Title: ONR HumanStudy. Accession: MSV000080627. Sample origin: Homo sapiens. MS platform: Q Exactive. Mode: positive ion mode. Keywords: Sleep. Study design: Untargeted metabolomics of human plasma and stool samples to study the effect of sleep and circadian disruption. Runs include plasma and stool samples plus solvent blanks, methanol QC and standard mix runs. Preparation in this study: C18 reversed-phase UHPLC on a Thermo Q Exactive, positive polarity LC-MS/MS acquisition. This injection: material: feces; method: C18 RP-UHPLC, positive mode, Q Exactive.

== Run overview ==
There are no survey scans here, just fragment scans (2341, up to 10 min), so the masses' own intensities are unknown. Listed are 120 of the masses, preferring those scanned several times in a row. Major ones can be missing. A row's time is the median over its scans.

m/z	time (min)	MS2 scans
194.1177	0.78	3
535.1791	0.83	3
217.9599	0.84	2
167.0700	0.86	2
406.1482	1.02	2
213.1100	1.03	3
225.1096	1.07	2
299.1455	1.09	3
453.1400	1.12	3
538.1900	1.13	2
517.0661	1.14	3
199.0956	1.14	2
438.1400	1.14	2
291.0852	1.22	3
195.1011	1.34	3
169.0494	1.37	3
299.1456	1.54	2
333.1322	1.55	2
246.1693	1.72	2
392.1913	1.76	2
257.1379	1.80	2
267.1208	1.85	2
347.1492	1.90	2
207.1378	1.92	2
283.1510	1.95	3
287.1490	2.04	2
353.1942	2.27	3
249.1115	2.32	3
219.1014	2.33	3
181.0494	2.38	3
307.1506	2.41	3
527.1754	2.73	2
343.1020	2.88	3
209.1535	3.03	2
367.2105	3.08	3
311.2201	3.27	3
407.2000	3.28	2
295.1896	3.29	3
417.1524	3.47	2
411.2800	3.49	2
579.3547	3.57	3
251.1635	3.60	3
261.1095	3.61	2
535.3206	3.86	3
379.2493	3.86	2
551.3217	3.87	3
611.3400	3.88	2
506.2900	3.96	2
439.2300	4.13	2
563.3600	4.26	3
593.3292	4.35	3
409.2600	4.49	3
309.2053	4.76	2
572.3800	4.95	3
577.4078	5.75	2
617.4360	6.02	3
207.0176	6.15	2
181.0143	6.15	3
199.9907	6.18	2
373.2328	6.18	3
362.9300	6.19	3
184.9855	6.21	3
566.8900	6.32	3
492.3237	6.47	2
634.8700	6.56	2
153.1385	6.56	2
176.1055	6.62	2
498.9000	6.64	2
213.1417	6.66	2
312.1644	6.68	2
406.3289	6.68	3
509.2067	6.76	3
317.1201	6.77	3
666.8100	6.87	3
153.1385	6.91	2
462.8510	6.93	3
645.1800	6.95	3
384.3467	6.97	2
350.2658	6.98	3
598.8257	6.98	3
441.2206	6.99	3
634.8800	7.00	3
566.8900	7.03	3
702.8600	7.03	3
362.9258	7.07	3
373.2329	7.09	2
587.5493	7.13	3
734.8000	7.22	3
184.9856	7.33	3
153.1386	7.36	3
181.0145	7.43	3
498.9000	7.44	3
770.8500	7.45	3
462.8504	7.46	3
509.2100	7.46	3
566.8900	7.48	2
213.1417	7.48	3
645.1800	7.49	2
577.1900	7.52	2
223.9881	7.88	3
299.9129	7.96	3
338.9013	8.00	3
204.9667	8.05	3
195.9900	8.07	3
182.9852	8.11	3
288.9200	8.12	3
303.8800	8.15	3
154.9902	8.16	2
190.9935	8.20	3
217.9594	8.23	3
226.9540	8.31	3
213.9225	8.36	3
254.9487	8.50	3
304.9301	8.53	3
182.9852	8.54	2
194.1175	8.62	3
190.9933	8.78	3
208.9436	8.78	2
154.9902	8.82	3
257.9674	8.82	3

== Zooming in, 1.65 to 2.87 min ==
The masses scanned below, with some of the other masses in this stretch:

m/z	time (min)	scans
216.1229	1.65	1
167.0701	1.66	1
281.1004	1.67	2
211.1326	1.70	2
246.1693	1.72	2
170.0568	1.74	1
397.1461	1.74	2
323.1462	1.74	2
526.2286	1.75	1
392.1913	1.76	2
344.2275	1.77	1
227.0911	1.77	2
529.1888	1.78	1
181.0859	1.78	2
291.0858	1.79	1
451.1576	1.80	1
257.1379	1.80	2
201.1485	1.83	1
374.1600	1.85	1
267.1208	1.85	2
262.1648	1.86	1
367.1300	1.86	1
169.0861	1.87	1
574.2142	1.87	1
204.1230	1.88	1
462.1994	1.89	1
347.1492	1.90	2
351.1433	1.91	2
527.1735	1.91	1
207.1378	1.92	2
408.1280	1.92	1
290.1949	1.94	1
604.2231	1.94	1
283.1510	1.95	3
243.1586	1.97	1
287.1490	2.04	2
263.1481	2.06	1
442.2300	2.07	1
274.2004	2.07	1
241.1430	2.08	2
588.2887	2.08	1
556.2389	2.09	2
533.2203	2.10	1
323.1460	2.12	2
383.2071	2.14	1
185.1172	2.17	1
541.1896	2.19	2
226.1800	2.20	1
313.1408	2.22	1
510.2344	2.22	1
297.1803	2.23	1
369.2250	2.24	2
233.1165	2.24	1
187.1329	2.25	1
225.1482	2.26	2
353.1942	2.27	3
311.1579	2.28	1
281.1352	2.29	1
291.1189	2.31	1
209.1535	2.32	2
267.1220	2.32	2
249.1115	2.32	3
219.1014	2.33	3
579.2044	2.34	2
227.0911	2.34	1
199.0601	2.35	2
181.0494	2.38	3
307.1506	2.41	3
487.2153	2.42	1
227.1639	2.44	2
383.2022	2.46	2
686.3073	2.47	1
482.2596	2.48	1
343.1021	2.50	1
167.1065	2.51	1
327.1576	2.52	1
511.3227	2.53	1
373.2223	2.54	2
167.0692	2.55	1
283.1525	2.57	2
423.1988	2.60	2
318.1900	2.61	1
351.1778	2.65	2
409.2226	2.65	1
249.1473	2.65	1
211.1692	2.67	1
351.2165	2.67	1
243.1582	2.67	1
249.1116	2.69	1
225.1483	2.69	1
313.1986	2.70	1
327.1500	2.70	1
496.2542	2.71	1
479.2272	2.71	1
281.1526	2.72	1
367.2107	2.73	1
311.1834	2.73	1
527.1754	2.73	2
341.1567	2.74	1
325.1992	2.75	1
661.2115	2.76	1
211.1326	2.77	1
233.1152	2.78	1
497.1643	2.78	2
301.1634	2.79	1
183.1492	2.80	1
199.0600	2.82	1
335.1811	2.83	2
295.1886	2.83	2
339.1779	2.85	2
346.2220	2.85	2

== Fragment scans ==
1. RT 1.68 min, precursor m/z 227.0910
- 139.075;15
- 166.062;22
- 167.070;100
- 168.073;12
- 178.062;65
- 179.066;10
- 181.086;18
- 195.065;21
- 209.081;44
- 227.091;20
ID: The ion is C11H15O5+.
Fragment ions: m/z 139.075 C8H11O2+ loss of C3H4O3 | m/z 167.070 C9H11O3+ loss of C2H4O2 | m/z 181.086 C10H13O3+ loss of CH2O2 | m/z 195.065 C10H11O4+ loss of CH4O | m/z 209.081 C11H13O4+ loss of H2O | m/z 227.091 C11H15O5+ (precursor)

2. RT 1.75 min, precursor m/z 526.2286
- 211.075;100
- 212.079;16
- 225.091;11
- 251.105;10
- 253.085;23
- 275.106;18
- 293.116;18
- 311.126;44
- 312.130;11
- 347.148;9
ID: C25H36NO11+; most likely C25H32O11 as [M+NH4]+. No structure assigned. Class: Diarylheptanoids.
Fragment ions: m/z 211.075 C14H11O2+ | m/z 225.091 C15H13O2+ | m/z 251.105 C17H15O2+ | m/z 253.085 C16H13O3+ | m/z 275.106 C19H15O2+ | m/z 347.148 C19H23O6+

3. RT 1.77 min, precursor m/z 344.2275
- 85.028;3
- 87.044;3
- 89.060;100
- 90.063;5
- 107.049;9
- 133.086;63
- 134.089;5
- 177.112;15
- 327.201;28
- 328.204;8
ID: Best structure, with high confidence: heptaethylene glycol, OCCOCCOCCOCCOCCOCCOCCO (C14H30O8, [M+NH4]+). Class: Organooxygen compounds.
Ranked candidates for C14H30O8 [M+NH4]+: heptaethylene glycol, OCCOCCOCCOCCOCCOCCOCCO, p=0.95 | something else, p=0.05
Fragment ions: m/z 89.060 C4H9O2+ | m/z 107.049 C7H7O+ | m/z 133.086 C6H13O3+ | m/z 177.112 C8H17O4+ | m/z 327.201 C14H31O8+ loss of NH3

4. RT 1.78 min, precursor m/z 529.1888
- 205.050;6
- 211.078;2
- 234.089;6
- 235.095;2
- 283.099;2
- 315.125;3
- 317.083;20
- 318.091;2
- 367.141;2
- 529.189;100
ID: C22H34NaO13+; most likely C22H34O13 as [M+Na]+. No structure assigned.
Fragment ions: m/z 205.050 C11H9O4+ | m/z 315.125 C11H23O10+ | m/z 317.083 C11H18NaO9+ | m/z 367.141 C18H23O8+ | m/z 529.189 C22H34NaO13+ (precursor)

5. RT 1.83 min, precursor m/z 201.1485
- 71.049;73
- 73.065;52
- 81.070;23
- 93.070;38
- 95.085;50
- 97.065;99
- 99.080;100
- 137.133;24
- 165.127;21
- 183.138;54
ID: The ion is C11H21O3+.
Fragment ions: m/z 71.049 C4H7O+ | m/z 73.065 C4H9O+ | m/z 81.070 C6H9+ | m/z 93.070 C7H9+ | m/z 95.085 C7H11+ | m/z 97.065 C6H9O+ | m/z 99.080 C6H11O+ | m/z 137.133 C10H17+ loss of CH2O2 + H2O | m/z 165.127 C11H17O+ loss of 2 H2O | m/z 183.138 C11H19O2+ loss of H2O

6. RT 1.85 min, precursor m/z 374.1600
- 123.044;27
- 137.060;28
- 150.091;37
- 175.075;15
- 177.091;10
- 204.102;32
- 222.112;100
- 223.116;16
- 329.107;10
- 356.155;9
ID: C20H24NO6+; most likely C20H23NO6 as [M+H]+. No structure assigned. Class: Flavonoids.
Ranked candidates for C20H23NO6 [M+H]+: Oc1ccc(C2Oc3cc(O)c(C4CCCCN4)c(O)c3CC2O)cc1O (in silico), p=0.08 | Oc1ccc(C2Oc3c(c(O)cc(O)c3C3CCCCN3)CC2O)cc1O (in silico), p=0.04 | something else, p=0.88
Fragment ions: m/z 123.044 C7H7O2+ | m/z 137.060 C8H9O2+ | m/z 150.091 C9H12NO+ | m/z 175.075 C11H11O2+ | m/z 177.091 C11H13O2+ | m/z 204.102 C12H14NO2+ | m/z 222.112 C12H16NO3+

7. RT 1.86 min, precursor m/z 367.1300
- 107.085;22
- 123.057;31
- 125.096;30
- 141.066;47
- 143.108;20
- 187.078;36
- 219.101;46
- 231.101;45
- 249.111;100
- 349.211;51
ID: Unassigned.

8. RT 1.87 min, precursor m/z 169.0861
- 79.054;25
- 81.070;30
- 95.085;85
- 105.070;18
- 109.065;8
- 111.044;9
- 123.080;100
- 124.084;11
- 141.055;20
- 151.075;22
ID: The ion is C9H13O3+.
Fragment ions: m/z 79.054 C6H7+ loss of C3H6O3 | m/z 81.070 C6H9+ loss of C3H4O3 | m/z 95.085 C7H11+ loss of C2H2O3 | m/z 105.070 C8H9+ loss of CH2O2 + H2O | m/z 109.065 C7H9O+ loss of C2H4O2 | m/z 111.044 C6H7O2+ loss of C3H6O | m/z 141.055 C7H9O3+ loss of C2H4 | m/z 151.075 C9H11O2+ loss of H2O

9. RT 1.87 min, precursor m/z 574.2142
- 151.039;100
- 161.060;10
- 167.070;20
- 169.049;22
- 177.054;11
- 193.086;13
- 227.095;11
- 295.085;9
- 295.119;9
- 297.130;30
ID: C25H36NO14+; most likely C25H32O14 as [M+NH4]+. No structure assigned.
Fragment ions: m/z 151.039 C8H7O3+ | m/z 161.060 C10H9O2+ | m/z 167.070 C9H11O3+ | m/z 169.049 C8H9O4+ | m/z 177.054 C10H9O3+ | m/z 193.086 C11H13O3+ | m/z 295.119 C15H19O6+ | m/z 297.130 C22H17O+

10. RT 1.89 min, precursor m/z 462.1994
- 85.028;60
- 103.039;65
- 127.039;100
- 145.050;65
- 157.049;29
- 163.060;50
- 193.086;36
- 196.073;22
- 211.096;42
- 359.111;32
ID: C20H32NO11+; most likely C20H28O11 as [M+NH4]+. No structure assigned.
Ranked candidates for C20H28O11 [M+NH4]+: CC(O)(CC(=O)O)CC(=O)OCC1OC(OCCc2ccc(O)cc2)C(O)C(O)C1O (in silico), p=0.19 | something else, p=0.81
Fragment ions: m/z 85.028 C4H5O2+ | m/z 103.039 C4H7O3+ | m/z 127.039 C6H7O3+ | m/z 145.050 C6H9O4+ | m/z 157.049 C7H9O4+ | m/z 163.060 C6H11O5+ | m/z 193.086 C11H13O3+ | m/z 211.096 C11H15O4+ | m/z 359.111 C19H19O7+

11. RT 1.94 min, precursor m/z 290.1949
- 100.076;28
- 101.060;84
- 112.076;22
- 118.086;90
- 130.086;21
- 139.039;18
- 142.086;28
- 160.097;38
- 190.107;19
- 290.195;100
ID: Best ion formula, uncertain: C14H28NO5+. Another ion of the same compound would help confirm this.
Fragment ions: m/z 100.076 C5H10NO+ | m/z 101.060 C5H9O2+ | m/z 112.076 C6H10NO+ | m/z 118.086 C5H12NO2+ | m/z 130.086 C6H12NO2+ | m/z 139.039 C7H7O3+ | m/z 142.086 C7H12NO2+ | m/z 160.097 C7H14NO3+ | m/z 190.107 C8H16NO4+ | m/z 290.195 C14H28NO5+ (precursor)

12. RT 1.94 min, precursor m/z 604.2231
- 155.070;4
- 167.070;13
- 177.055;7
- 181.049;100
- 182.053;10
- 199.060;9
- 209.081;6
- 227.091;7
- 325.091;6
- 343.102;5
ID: C26H38NO15+; most likely C26H34O15 as [M+NH4]+. No structure assigned.
Ranked candidates for C26H34O15 [M+NH4]+: COc1cc(C(=O)OCC2OC(OC(CO)C(O)c3cc(OC)c(O)c(OC)c3)C(O)C(O)C2O)cc(OC)c1O, p=0.45 | COc1cc(C(=O)OCC2OC(Oc3c(OC)cc(C(O)C(O)CO)cc3OC)C(O)C(O)C2O)cc(OC)c1O (in silico), p=0.10 | something else, p=0.45
Fragment ions: m/z 155.070 C8H11O3+ | m/z 167.070 C9H11O3+ | m/z 177.055 C10H9O3+ | m/z 181.049 C9H9O4+ | m/z 199.060 C9H11O5+ | m/z 209.081 C11H13O4+ | m/z 227.091 C11H15O5+ | m/z 325.091 C15H17O8+ | m/z 343.102 C15H19O9+

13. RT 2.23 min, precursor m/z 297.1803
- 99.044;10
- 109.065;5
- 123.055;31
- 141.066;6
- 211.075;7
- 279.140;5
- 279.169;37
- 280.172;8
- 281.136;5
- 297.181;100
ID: Precursor loses H2O to 279.169. Candidate ion formulas, none certain: C15H25N2O4+, score 0.88. Top candidate: [M+H]+ of C15H24N2O4. If C15H25N2O4+: fragment formulas: 279.169 C15H23N2O3+, 141.066 C6H9N2O2+, 123.055 C6H7N2O+, 109.065 C7H9O+, 99.044 C5H7O2+.

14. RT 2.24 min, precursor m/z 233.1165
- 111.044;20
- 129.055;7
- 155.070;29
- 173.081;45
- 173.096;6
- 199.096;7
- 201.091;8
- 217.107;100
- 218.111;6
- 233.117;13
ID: Best ion formula, uncertain: C14H17O3+. A better scan would help confirm this. Some main peaks are unassigned, so the spectrum may be mixed.

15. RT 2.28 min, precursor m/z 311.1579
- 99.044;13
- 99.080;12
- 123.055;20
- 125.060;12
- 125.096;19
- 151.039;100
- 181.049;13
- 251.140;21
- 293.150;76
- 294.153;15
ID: Precursor loses H2O to 293.150. Candidate ion formulas, none certain: C15H23N2O5+, score 0.49.

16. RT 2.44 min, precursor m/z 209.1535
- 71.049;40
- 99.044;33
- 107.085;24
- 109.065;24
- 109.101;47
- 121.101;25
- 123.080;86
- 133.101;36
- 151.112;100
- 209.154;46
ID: C13H21O2+; most likely C13H20O2 as [M+H]+. No structure assigned.
Ranked candidates for C13H20O2 [M+H]+: CC(=O)C=CC12OC1(C)CCCC2(C)C, p=0.22 | 3,5,5-trimethyl-4-(3-oxobutyl)cyclohex-2-en-1-one, CC(=O)CCC1C(C)=CC(=O)CC1(C)C, p=0.09 | something else, p=0.69
Fragment ions: m/z 71.049 C4H7O+ | m/z 99.044 C5H7O2+ | m/z 107.085 C8H11+ | m/z 109.065 C7H9O+ | m/z 109.101 C8H13+ | m/z 133.101 C10H13+ loss of C3H8O2 | m/z 151.112 C10H15O+ loss of C3H6O | m/z 209.154 C13H21O2+ (precursor)

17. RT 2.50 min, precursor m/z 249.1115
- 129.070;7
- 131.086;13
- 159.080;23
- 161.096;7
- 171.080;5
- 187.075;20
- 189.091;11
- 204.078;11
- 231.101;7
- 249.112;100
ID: The ion is C14H17O4+.
Fragment ions: m/z 129.070 C10H9+ | m/z 131.086 C10H11+ | m/z 159.080 C11H11O+ loss of C3H6O3 | m/z 161.096 C11H13O+ loss of C3H4O3 | m/z 171.080 C12H11O+ loss of C2H6O3 | m/z 187.075 C12H11O2+ loss of C2H6O2 | m/z 189.091 C12H13O2+ loss of C2H4O2 | m/z 231.101 C14H15O3+ loss of H2O | m/z 249.112 C14H17O4+ (precursor)

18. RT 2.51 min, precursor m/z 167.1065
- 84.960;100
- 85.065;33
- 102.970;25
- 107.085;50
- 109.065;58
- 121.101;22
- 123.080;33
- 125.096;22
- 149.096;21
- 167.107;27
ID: C10H15O2+; most likely C10H14O2 as [M+H]+. No structure assigned.
Fragment ions: m/z 85.065 C5H9O+ loss of C5H6O | m/z 107.085 C8H11+ loss of C2H4O2 | m/z 109.065 C7H9O+ loss of C3H6O | m/z 167.107 C10H15O2+ (precursor)

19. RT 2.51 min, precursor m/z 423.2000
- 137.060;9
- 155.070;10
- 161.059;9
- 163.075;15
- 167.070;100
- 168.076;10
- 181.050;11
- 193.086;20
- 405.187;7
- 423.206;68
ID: Tentatively 5,5'-Dimethoxysecoisolariciresinol, COc1cc(CC(CO)C(CO)Cc2cc(OC)c(O)c(OC)c2)cc(OC)c1O (C22H30O8, [M+H]+). Class: Dibenzylbutane lignans.
Ranked candidates for C22H30O8 [M+H]+: 5,5'-Dimethoxysecoisolariciresinol, COc1cc(CC(CO)C(CO)Cc2cc(OC)c(O)c(OC)c2)cc(OC)c1O, p=0.52 | COc1cc(CC(O)C(O)CC(O)CCc2cc(OC)c(O)c(OC)c2)ccc1O, p=0.04 | something else, p=0.44
Fragment ions: m/z 137.060 C8H9O2+ | m/z 155.070 C8H11O3+ | m/z 161.059 C10H9O2+ | m/z 163.075 C10H11O2+ | m/z 167.070 C9H11O3+ | m/z 181.050 C9H9O4+ | m/z 193.086 C11H13O3+ | m/z 405.187 C22H29O7+ loss of H2O | m/z 423.206 C22H31O8+ (precursor)

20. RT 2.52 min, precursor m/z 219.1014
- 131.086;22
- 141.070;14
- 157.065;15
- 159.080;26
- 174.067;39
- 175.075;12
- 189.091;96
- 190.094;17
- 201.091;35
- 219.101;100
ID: The ion is C13H15O3+.
Fragment ions: m/z 131.086 C10H11+ loss of C3H4O3 | m/z 141.070 C11H9+ loss of C2H6O3 | m/z 157.065 C11H9O+ loss of C2H6O2 | m/z 159.080 C11H11O+ loss of C2H4O2 | m/z 175.075 C11H11O2+ loss of C2H4O | m/z 189.091 C12H13O2+ loss of CH2O | m/z 201.091 C13H13O2+ loss of H2O | m/z 219.101 C13H15O3+ (precursor)

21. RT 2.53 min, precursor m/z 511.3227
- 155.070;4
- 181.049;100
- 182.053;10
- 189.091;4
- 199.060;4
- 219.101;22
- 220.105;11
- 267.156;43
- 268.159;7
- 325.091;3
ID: The ion is C26H48NaO8+. A better scan would help confirm this.
Fragment ions: m/z 181.049 C9H9O4+ | m/z 199.060 C9H11O5+ | m/z 219.101 C13H15O3+ | m/z 267.156 C13H24NaO4+

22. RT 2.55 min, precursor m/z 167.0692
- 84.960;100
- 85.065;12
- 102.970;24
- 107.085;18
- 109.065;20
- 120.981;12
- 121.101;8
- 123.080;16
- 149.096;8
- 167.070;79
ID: Fragments with one fitting formula: 107.085 C8H11+.

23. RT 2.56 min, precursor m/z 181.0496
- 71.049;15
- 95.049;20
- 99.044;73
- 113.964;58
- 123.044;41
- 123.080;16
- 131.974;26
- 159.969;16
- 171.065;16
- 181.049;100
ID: The ion is C9H9O4+. Possibly formed in the source.

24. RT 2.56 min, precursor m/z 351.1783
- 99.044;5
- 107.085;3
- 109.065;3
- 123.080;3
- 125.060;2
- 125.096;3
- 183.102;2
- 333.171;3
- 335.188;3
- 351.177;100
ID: C17H28NaO6+; most likely C17H28O6 as [M+Na]+. No structure assigned. A better scan would help confirm this.
Fragment ions: m/z 99.044 C5H7O2+ | m/z 107.085 C8H11+ | m/z 109.065 C7H9O+ | m/z 125.060 C7H9O2+ | m/z 183.102 C10H15O3+ | m/z 351.177 C17H28NaO6+ (precursor)

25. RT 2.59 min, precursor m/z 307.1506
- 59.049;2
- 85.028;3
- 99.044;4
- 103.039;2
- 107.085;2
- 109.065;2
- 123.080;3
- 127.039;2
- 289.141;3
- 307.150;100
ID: Best ion formula, uncertain: C15H24NaO5+.
Fragment ions: m/z 59.049 C3H7O+ | m/z 85.028 C4H5O2+ | m/z 99.044 C5H7O2+ | m/z 103.039 C4H7O3+ | m/z 107.085 C8H11+ | m/z 109.065 C7H9O+ | m/z 127.039 C6H7O3+ | m/z 289.141 C15H22NaO4+ loss of H2O | m/z 307.150 C15H24NaO5+ (precursor)

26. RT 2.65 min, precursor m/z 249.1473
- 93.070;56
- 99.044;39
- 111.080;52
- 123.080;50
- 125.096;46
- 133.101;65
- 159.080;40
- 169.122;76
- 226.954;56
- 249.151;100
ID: C15H21O3+; most likely C15H20O3 as [M+H]+. No structure assigned.
Fragment ions: m/z 93.070 C7H9+ | m/z 99.044 C5H7O2+ | m/z 111.080 C7H11O+ | m/z 133.101 C10H13+ | m/z 159.080 C11H11O+ loss of C4H10O2 | m/z 169.122 C10H17O2+ loss of C5H4O | m/z 249.151 C15H21O3+ (precursor)

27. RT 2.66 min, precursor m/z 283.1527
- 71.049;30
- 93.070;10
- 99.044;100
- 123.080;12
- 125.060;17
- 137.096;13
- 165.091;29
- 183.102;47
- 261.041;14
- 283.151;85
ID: The ion is C15H23O5+.
Ranked candidates for C15H22O5 [M+H]+: 2,5,8,11,14-Pentadecanepentone, CC(=O)CCC(=O)CCC(=O)CCC(=O)CCC(C)=O, p=0.06 | 4,4-bis(2-oxopropyl)nonane-2,5,8-trione, CC(=O)CCC(=O)C(CC(C)=O)(CC(C)=O)CC(C)=O, p=0.06 | something else, p=0.88
Fragment ions: m/z 71.049 C4H7O+ | m/z 93.070 C7H9+ | m/z 99.044 C5H7O2+ | m/z 125.060 C7H9O2+ | m/z 137.096 C9H13O+ | m/z 165.091 C10H13O2+ | m/z 183.102 C10H15O3+ | m/z 283.151 C15H23O5+ (precursor)

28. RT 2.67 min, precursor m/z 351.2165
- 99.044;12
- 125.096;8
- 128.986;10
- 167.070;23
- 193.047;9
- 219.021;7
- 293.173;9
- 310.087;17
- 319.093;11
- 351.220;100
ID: The ion is C20H31O5+.
Fragment ions: m/z 99.044 C5H7O2+ | m/z 167.070 C9H11O3+ | m/z 293.173 C17H25O4+ loss of C3H6O | m/z 351.220 C20H31O5+ (precursor)

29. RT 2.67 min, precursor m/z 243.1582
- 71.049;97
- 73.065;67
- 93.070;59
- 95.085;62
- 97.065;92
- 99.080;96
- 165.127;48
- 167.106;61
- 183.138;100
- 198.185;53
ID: C13H23O4+; most likely C13H22O4 as [M+H]+. No structure assigned.
Fragment ions: m/z 71.049 C4H7O+ | m/z 73.065 C4H9O+ | m/z 93.070 C7H9+ | m/z 95.085 C7H11+ | m/z 97.065 C6H9O+ | m/z 99.080 C6H11O+ | m/z 165.127 C11H17O+ loss of C2H6O3 | m/z 167.106 C10H15O2+ loss of C3H8O2 | m/z 183.138 C11H19O2+ loss of C2H4O2

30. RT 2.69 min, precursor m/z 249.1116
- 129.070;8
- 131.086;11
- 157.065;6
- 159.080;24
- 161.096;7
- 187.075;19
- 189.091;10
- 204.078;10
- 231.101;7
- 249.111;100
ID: The ion is C14H17O4+.
Fragment ions: m/z 129.070 C10H9+ | m/z 131.086 C10H11+ | m/z 157.065 C11H9O+ loss of C3H8O3 | m/z 159.080 C11H11O+ loss of C3H6O3 | m/z 161.096 C11H13O+ loss of C3H4O3 | m/z 187.075 C12H11O2+ loss of C2H6O2 | m/z 189.091 C12H13O2+ loss of C2H4O2 | m/z 231.101 C14H15O3+ loss of H2O | m/z 249.111 C14H17O4+ (precursor)

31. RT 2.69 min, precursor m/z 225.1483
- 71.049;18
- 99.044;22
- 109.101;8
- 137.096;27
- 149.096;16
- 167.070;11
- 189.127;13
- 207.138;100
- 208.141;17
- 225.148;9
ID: Appears at about the same time as scan 29, and together they fit one molecule, C13H22O4, as [M+H]+ there and [M+H-H2O]+ here. So this ion is probably C13H21O3+.
Fragment ions: m/z 71.049 C4H7O+ | m/z 99.044 C5H7O2+ | m/z 109.101 C8H13+ | m/z 137.096 C9H13O+ loss of C4H8O2 | m/z 167.070 C9H11O3+ loss of C4H10 | m/z 189.127 C13H17O+ loss of 2 H2O | m/z 207.138 C13H19O2+ loss of H2O | m/z 225.148 C13H21O3+ (precursor)

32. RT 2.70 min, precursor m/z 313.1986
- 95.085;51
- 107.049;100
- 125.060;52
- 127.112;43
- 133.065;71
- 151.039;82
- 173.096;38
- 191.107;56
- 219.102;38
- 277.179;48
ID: Best ion formula, uncertain: C17H29O5+. Another ion of the same compound would help confirm this.
Fragment ions: m/z 95.085 C7H11+ | m/z 107.049 C7H7O+ | m/z 125.060 C7H9O2+ | m/z 127.112 C8H15O+ | m/z 133.065 C9H9O+ | m/z 151.039 C8H7O3+ | m/z 277.179 C17H25O3+ loss of 2 H2O

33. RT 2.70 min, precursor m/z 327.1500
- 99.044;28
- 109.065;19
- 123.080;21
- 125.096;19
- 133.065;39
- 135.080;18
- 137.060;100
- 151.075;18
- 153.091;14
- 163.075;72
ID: Candidate ion formulas, none certain: C19H20FN2O2+, score 0.42.

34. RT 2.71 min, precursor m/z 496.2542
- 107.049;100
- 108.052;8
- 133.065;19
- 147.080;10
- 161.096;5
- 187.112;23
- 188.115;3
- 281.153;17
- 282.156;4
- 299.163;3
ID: [M+NH4]+ of C25H34O9; a weak lead is OCC1OC(OC(CCc2ccc(O)cc2)CC(O)CCc2ccc(O)cc2)C(O)C(O)C1O or something close to it.
Fragment ions: m/z 107.049 C7H7O+ | m/z 133.065 C9H9O+ | m/z 147.080 C10H11O+ | m/z 161.096 C11H13O+ | m/z 187.112 C13H15O+

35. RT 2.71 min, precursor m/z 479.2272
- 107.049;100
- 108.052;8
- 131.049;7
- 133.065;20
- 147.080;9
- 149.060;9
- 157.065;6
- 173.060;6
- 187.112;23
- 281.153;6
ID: Appears at about the same time as scan 34, and together they fit one molecule, C25H34O9, as [M+NH4]+ there and [M+H]+ here. [M+H]+ of C25H34O9; a weak lead is OCC1OC(OC(CCc2ccc(O)cc2)CC(O)CCc2ccc(O)cc2)C(O)C(O)C1O or something close to it.
Fragment ions: m/z 107.049 C7H7O+ | m/z 131.049 C9H7O+ | m/z 133.065 C9H9O+ | m/z 147.080 C10H11O+ | m/z 149.060 C9H9O2+ | m/z 157.065 C11H9O+ | m/z 173.060 C11H9O2+ | m/z 187.112 C13H15O+ | m/z 281.153 C19H21O2+

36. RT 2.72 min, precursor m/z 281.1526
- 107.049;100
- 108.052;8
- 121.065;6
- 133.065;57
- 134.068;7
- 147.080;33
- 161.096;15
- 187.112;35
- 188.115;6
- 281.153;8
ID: The ion is C19H21O2+.
Fragment ions: m/z 107.049 C7H7O+ | m/z 121.065 C8H9O+ | m/z 133.065 C9H9O+ | m/z 147.080 C10H11O+ | m/z 161.096 C11H13O+ | m/z 187.112 C13H15O+ loss of C6H6O | m/z 281.153 C19H21O2+ (precursor)

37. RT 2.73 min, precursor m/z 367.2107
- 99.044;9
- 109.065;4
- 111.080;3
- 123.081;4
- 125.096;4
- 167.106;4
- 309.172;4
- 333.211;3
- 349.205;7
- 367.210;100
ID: Best ion formula, uncertain: C18H32NaO6+.
Fragment ions: m/z 99.044 C5H7O2+ | m/z 109.065 C7H9O+ | m/z 111.080 C7H11O+ | m/z 167.106 C10H15O2+ | m/z 367.210 C18H32NaO6+ (precursor)

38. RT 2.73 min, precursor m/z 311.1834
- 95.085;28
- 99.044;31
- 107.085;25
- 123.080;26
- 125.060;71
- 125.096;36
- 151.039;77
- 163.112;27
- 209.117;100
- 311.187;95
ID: Best ion formula, uncertain: C17H27O5+. Another ion of the same compound would help confirm this.
Fragment ions: m/z 95.085 C7H11+ | m/z 99.044 C5H7O2+ | m/z 107.085 C8H11+ | m/z 125.060 C7H9O2+ | m/z 151.039 C8H7O3+ | m/z 163.112 C11H15O+ | m/z 209.117 C12H17O3+ | m/z 311.187 C17H27O5+ (precursor)

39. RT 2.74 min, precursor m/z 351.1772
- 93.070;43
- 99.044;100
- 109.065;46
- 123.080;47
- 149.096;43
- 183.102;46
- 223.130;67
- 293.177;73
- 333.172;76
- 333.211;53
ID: Fragments with one fitting formula: 93.070 C7H9+. Candidate ion formulas, none certain: C19H27O6+, score 0.09.

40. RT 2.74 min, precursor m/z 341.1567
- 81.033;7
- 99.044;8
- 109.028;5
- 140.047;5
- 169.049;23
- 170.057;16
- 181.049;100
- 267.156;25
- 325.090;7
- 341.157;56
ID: Precursor loses C2H2O3 to 267.156. Candidate ion formulas, none certain: C15H26NaO7+, score 0.12.

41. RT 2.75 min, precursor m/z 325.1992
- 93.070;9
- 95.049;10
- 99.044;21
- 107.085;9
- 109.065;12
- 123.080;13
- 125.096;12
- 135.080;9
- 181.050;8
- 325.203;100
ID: C18H29O5+; most likely C18H28O5 as [M+H]+. No structure assigned.
Fragment ions: m/z 93.070 C7H9+ | m/z 95.049 C6H7O+ | m/z 99.044 C5H7O2+ | m/z 107.085 C8H11+ | m/z 109.065 C7H9O+ | m/z 181.050 C9H9O4+ | m/z 325.203 C18H29O5+ (precursor)

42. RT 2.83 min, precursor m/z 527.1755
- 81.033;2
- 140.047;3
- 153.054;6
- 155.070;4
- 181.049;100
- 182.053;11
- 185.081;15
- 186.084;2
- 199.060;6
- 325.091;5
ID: [M+H]+ of C24H30O13; a weak lead is COc1cc(C(=O)OCC2OC(Oc3cc(OC)c(OC)c(OC)c3)C(O)C(O)C2O)cc(OC)c1O or something close to it. Class: Tannins.
Ranked candidates for C24H30O13 [M+H]+: COc1cc(C(=O)OCC2OC(Oc3cc(OC)c(OC)c(OC)c3)C(O)C(O)C2O)cc(OC)c1O, p=0.12 | COc1cc(OC)c(OC2OC(COC(=O)c3cc(OC)c(O)c(OC)c3)C(O)C(O)C2O)c(OC)c1 (in silico), p=0.04 | something else, p=0.84
Fragment ions: m/z 153.054 C8H9O3+ | m/z 155.070 C8H11O3+ | m/z 181.049 C9H9O4+ | m/z 185.081 C9H13O4+ | m/z 199.060 C9H11O5+ | m/z 325.091 C15H17O8+

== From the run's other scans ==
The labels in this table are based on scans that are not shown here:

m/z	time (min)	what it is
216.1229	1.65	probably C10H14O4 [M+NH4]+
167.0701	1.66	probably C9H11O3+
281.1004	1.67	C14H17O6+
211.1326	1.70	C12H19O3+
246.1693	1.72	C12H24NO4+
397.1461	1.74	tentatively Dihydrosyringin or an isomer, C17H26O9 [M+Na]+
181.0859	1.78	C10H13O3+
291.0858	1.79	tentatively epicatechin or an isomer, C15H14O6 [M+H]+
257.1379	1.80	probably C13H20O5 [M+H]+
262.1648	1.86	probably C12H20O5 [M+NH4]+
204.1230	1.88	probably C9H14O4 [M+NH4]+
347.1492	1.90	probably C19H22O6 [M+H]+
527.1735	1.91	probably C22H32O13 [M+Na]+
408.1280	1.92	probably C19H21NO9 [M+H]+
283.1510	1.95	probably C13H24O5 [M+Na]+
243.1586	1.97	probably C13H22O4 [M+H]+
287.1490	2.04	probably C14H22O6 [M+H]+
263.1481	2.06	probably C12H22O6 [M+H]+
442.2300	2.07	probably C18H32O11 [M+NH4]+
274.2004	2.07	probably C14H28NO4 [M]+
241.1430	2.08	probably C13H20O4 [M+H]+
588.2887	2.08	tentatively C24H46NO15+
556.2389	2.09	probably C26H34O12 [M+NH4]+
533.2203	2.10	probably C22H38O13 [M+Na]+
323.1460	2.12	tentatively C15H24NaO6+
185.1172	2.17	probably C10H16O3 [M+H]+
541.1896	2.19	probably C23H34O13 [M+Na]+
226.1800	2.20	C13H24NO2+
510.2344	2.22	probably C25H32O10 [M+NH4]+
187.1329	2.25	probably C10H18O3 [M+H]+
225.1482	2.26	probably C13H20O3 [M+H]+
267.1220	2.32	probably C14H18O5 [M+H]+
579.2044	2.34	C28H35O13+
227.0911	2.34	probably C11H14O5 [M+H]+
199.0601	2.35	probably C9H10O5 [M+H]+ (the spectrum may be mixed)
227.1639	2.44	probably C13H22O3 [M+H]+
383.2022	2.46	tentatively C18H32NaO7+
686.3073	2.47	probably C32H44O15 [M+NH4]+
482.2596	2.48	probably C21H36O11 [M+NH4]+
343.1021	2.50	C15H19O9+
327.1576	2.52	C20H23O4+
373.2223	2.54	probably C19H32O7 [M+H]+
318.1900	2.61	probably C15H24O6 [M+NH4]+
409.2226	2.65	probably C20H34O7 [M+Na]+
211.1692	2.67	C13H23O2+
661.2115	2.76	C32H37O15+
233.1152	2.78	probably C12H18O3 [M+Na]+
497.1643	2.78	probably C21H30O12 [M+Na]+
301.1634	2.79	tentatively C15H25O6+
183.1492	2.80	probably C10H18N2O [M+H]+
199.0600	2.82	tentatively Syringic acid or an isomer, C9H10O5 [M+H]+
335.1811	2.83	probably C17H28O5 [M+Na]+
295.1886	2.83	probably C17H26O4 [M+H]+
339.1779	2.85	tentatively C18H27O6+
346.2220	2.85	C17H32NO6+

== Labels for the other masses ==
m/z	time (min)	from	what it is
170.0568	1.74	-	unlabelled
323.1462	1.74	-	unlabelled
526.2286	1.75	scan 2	probably C25H32O11 [M+NH4]+
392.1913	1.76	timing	probably [M+NH4]+ of the molecule that gives 397.1461 (tentatively Dihydrosyringin or an isomer)
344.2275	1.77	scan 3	heptaethylene glycol, C14H30O8 [M+NH4]+, usually a lab contaminant
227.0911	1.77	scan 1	C11H15O5+
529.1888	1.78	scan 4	probably C22H34O13 [M+Na]+
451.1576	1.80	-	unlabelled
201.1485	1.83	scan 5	C11H21O3+
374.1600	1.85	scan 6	probably C20H23NO6 [M+H]+
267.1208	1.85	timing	probably [M+Na]+ of the molecule that gives 262.1648 (C12H20O5)
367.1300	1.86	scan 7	unlabelled
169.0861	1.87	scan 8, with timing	probably [M+H-H2O]+ of the molecule that gives 204.1230 (C9H14O4)
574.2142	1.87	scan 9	probably C25H32O14 [M+NH4]+
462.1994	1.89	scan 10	probably C20H28O11 [M+NH4]+
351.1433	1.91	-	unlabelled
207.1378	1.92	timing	probably [M+H-2H2O]+ of the molecule that gives 243.1586 (C13H22O4)
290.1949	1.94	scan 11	tentatively C14H28NO5+
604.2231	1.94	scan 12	probably C26H34O15 [M+NH4]+
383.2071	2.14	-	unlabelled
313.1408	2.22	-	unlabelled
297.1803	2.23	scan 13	unlabelled
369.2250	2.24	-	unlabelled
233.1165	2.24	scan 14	tentatively C14H17O3+ (the spectrum may be mixed)
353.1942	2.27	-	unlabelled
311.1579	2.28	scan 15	unlabelled
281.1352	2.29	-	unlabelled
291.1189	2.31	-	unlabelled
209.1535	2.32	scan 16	probably C13H20O2 [M+H]+
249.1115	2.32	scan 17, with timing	probably [M+H-H2O]+ of the molecule that gives 267.1220 (C14H18O5)
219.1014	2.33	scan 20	C13H15O3+
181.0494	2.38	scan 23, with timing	probably [M+H-H2O]+ of the molecule that gives 199.0601 (C9H10O5)
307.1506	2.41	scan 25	tentatively C15H24NaO5+
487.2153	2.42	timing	probably [M+Na]+ of the molecule that gives 482.2596 (C21H36O11)
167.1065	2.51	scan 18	probably C10H14O2 [M+H]+
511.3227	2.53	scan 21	probably C26H48NaO8+
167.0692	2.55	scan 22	unlabelled
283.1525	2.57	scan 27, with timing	probably [M+H-H2O]+ of the molecule that gives 318.1900 (C15H24O6)
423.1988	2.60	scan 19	tentatively 5,5'-Dimethoxysecoisolariciresinol, C22H30O8 [M+H]+
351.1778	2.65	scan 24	probably C17H28O6 [M+Na]+
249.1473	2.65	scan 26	probably C15H20O3 [M+H]+
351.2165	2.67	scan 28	C20H31O5+
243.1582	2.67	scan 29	probably C13H22O4 [M+H]+
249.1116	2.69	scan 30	C14H17O4+
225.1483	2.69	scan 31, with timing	probably [M+H-H2O]+ of the molecule that gives 243.1582 (C13H22O4)
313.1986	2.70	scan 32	tentatively C17H29O5+
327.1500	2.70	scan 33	unlabelled
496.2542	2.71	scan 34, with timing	probably [M+NH4]+ of the molecule that gives 479.2272 (C25H34O9)
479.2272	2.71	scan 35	tentatively OCC1OC(OC(CCc2ccc(O)cc2)CC(O)CCc2ccc(O)cc2)C(O)C(O)C1O or an isomer, C25H34O9 [M+H]+
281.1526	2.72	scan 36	C19H21O2+
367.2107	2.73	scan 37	tentatively C18H32NaO6+
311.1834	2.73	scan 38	tentatively C17H27O5+
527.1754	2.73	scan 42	tentatively COc1cc(C(=O)OCC2OC(Oc3cc(OC)c(OC)c(OC)c3)C(O)C(O)C2O)cc(OC)c1O or an isomer, C24H30O13 [M+H]+
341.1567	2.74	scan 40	unlabelled
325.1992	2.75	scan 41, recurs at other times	probably C18H28O5 [M+H]+ (perhaps background, or a peak's tail)
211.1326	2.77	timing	probably [M+H]+ of the molecule that gives 233.1152 (C12H18O3)

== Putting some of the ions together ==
- At 1.74 min, 2 masses probably come from one molecule, tentatively Dihydrosyringin or an isomer (C17H26O9): 397.1461 [M+Na]+ and 392.1913 [M+NH4]+.
- At 1.86 min, 2 masses probably come from one molecule, C12H20O5: 262.1648 [M+NH4]+ and 267.1208 [M+Na]+.
- At 1.88 min, 2 masses probably come from one molecule, C9H14O4: 204.1230 [M+NH4]+ and 169.0861 [M+H-H2O]+.
- At 1.97 min, 2 masses probably come from one molecule, C13H22O4: 243.1586 [M+H]+ and 207.1378 [M+H-2H2O]+.
- At 2.32 min, 2 masses probably come from one molecule, C14H18O5: 267.1220 [M+H]+ and 249.1115 [M+H-H2O]+.
- At 2.35 min, 2 masses probably come from one molecule, C9H10O5: 199.0601 [M+H]+ and 181.0494 [M+H-H2O]+.
- At 2.48 min, 2 masses probably come from one molecule, C21H36O11: 482.2596 [M+NH4]+ and 487.2153 [M+Na]+.
- At 2.61 min, 2 masses probably come from one molecule, C15H24O6: 318.1900 [M+NH4]+ and 283.1525 [M+H-H2O]+.
- At 2.67 min, 2 masses probably come from one molecule, C13H22O4: 243.1582 [M+H]+ and 225.1483 [M+H-H2O]+.
- At 2.71 min, 2 masses probably come from one molecule, tentatively OCC1OC(OC(CCc2ccc(O)cc2)CC(O)CCc2ccc(O)cc2)C(O)C(O)C1O or an isomer (C25H34O9): 479.2272 [M+H]+ and 496.2542 [M+NH4]+.
- At 2.78 min, 2 masses probably come from one molecule, C12H18O3: 233.1152 [M+Na]+ and 211.1326 [M+H]+.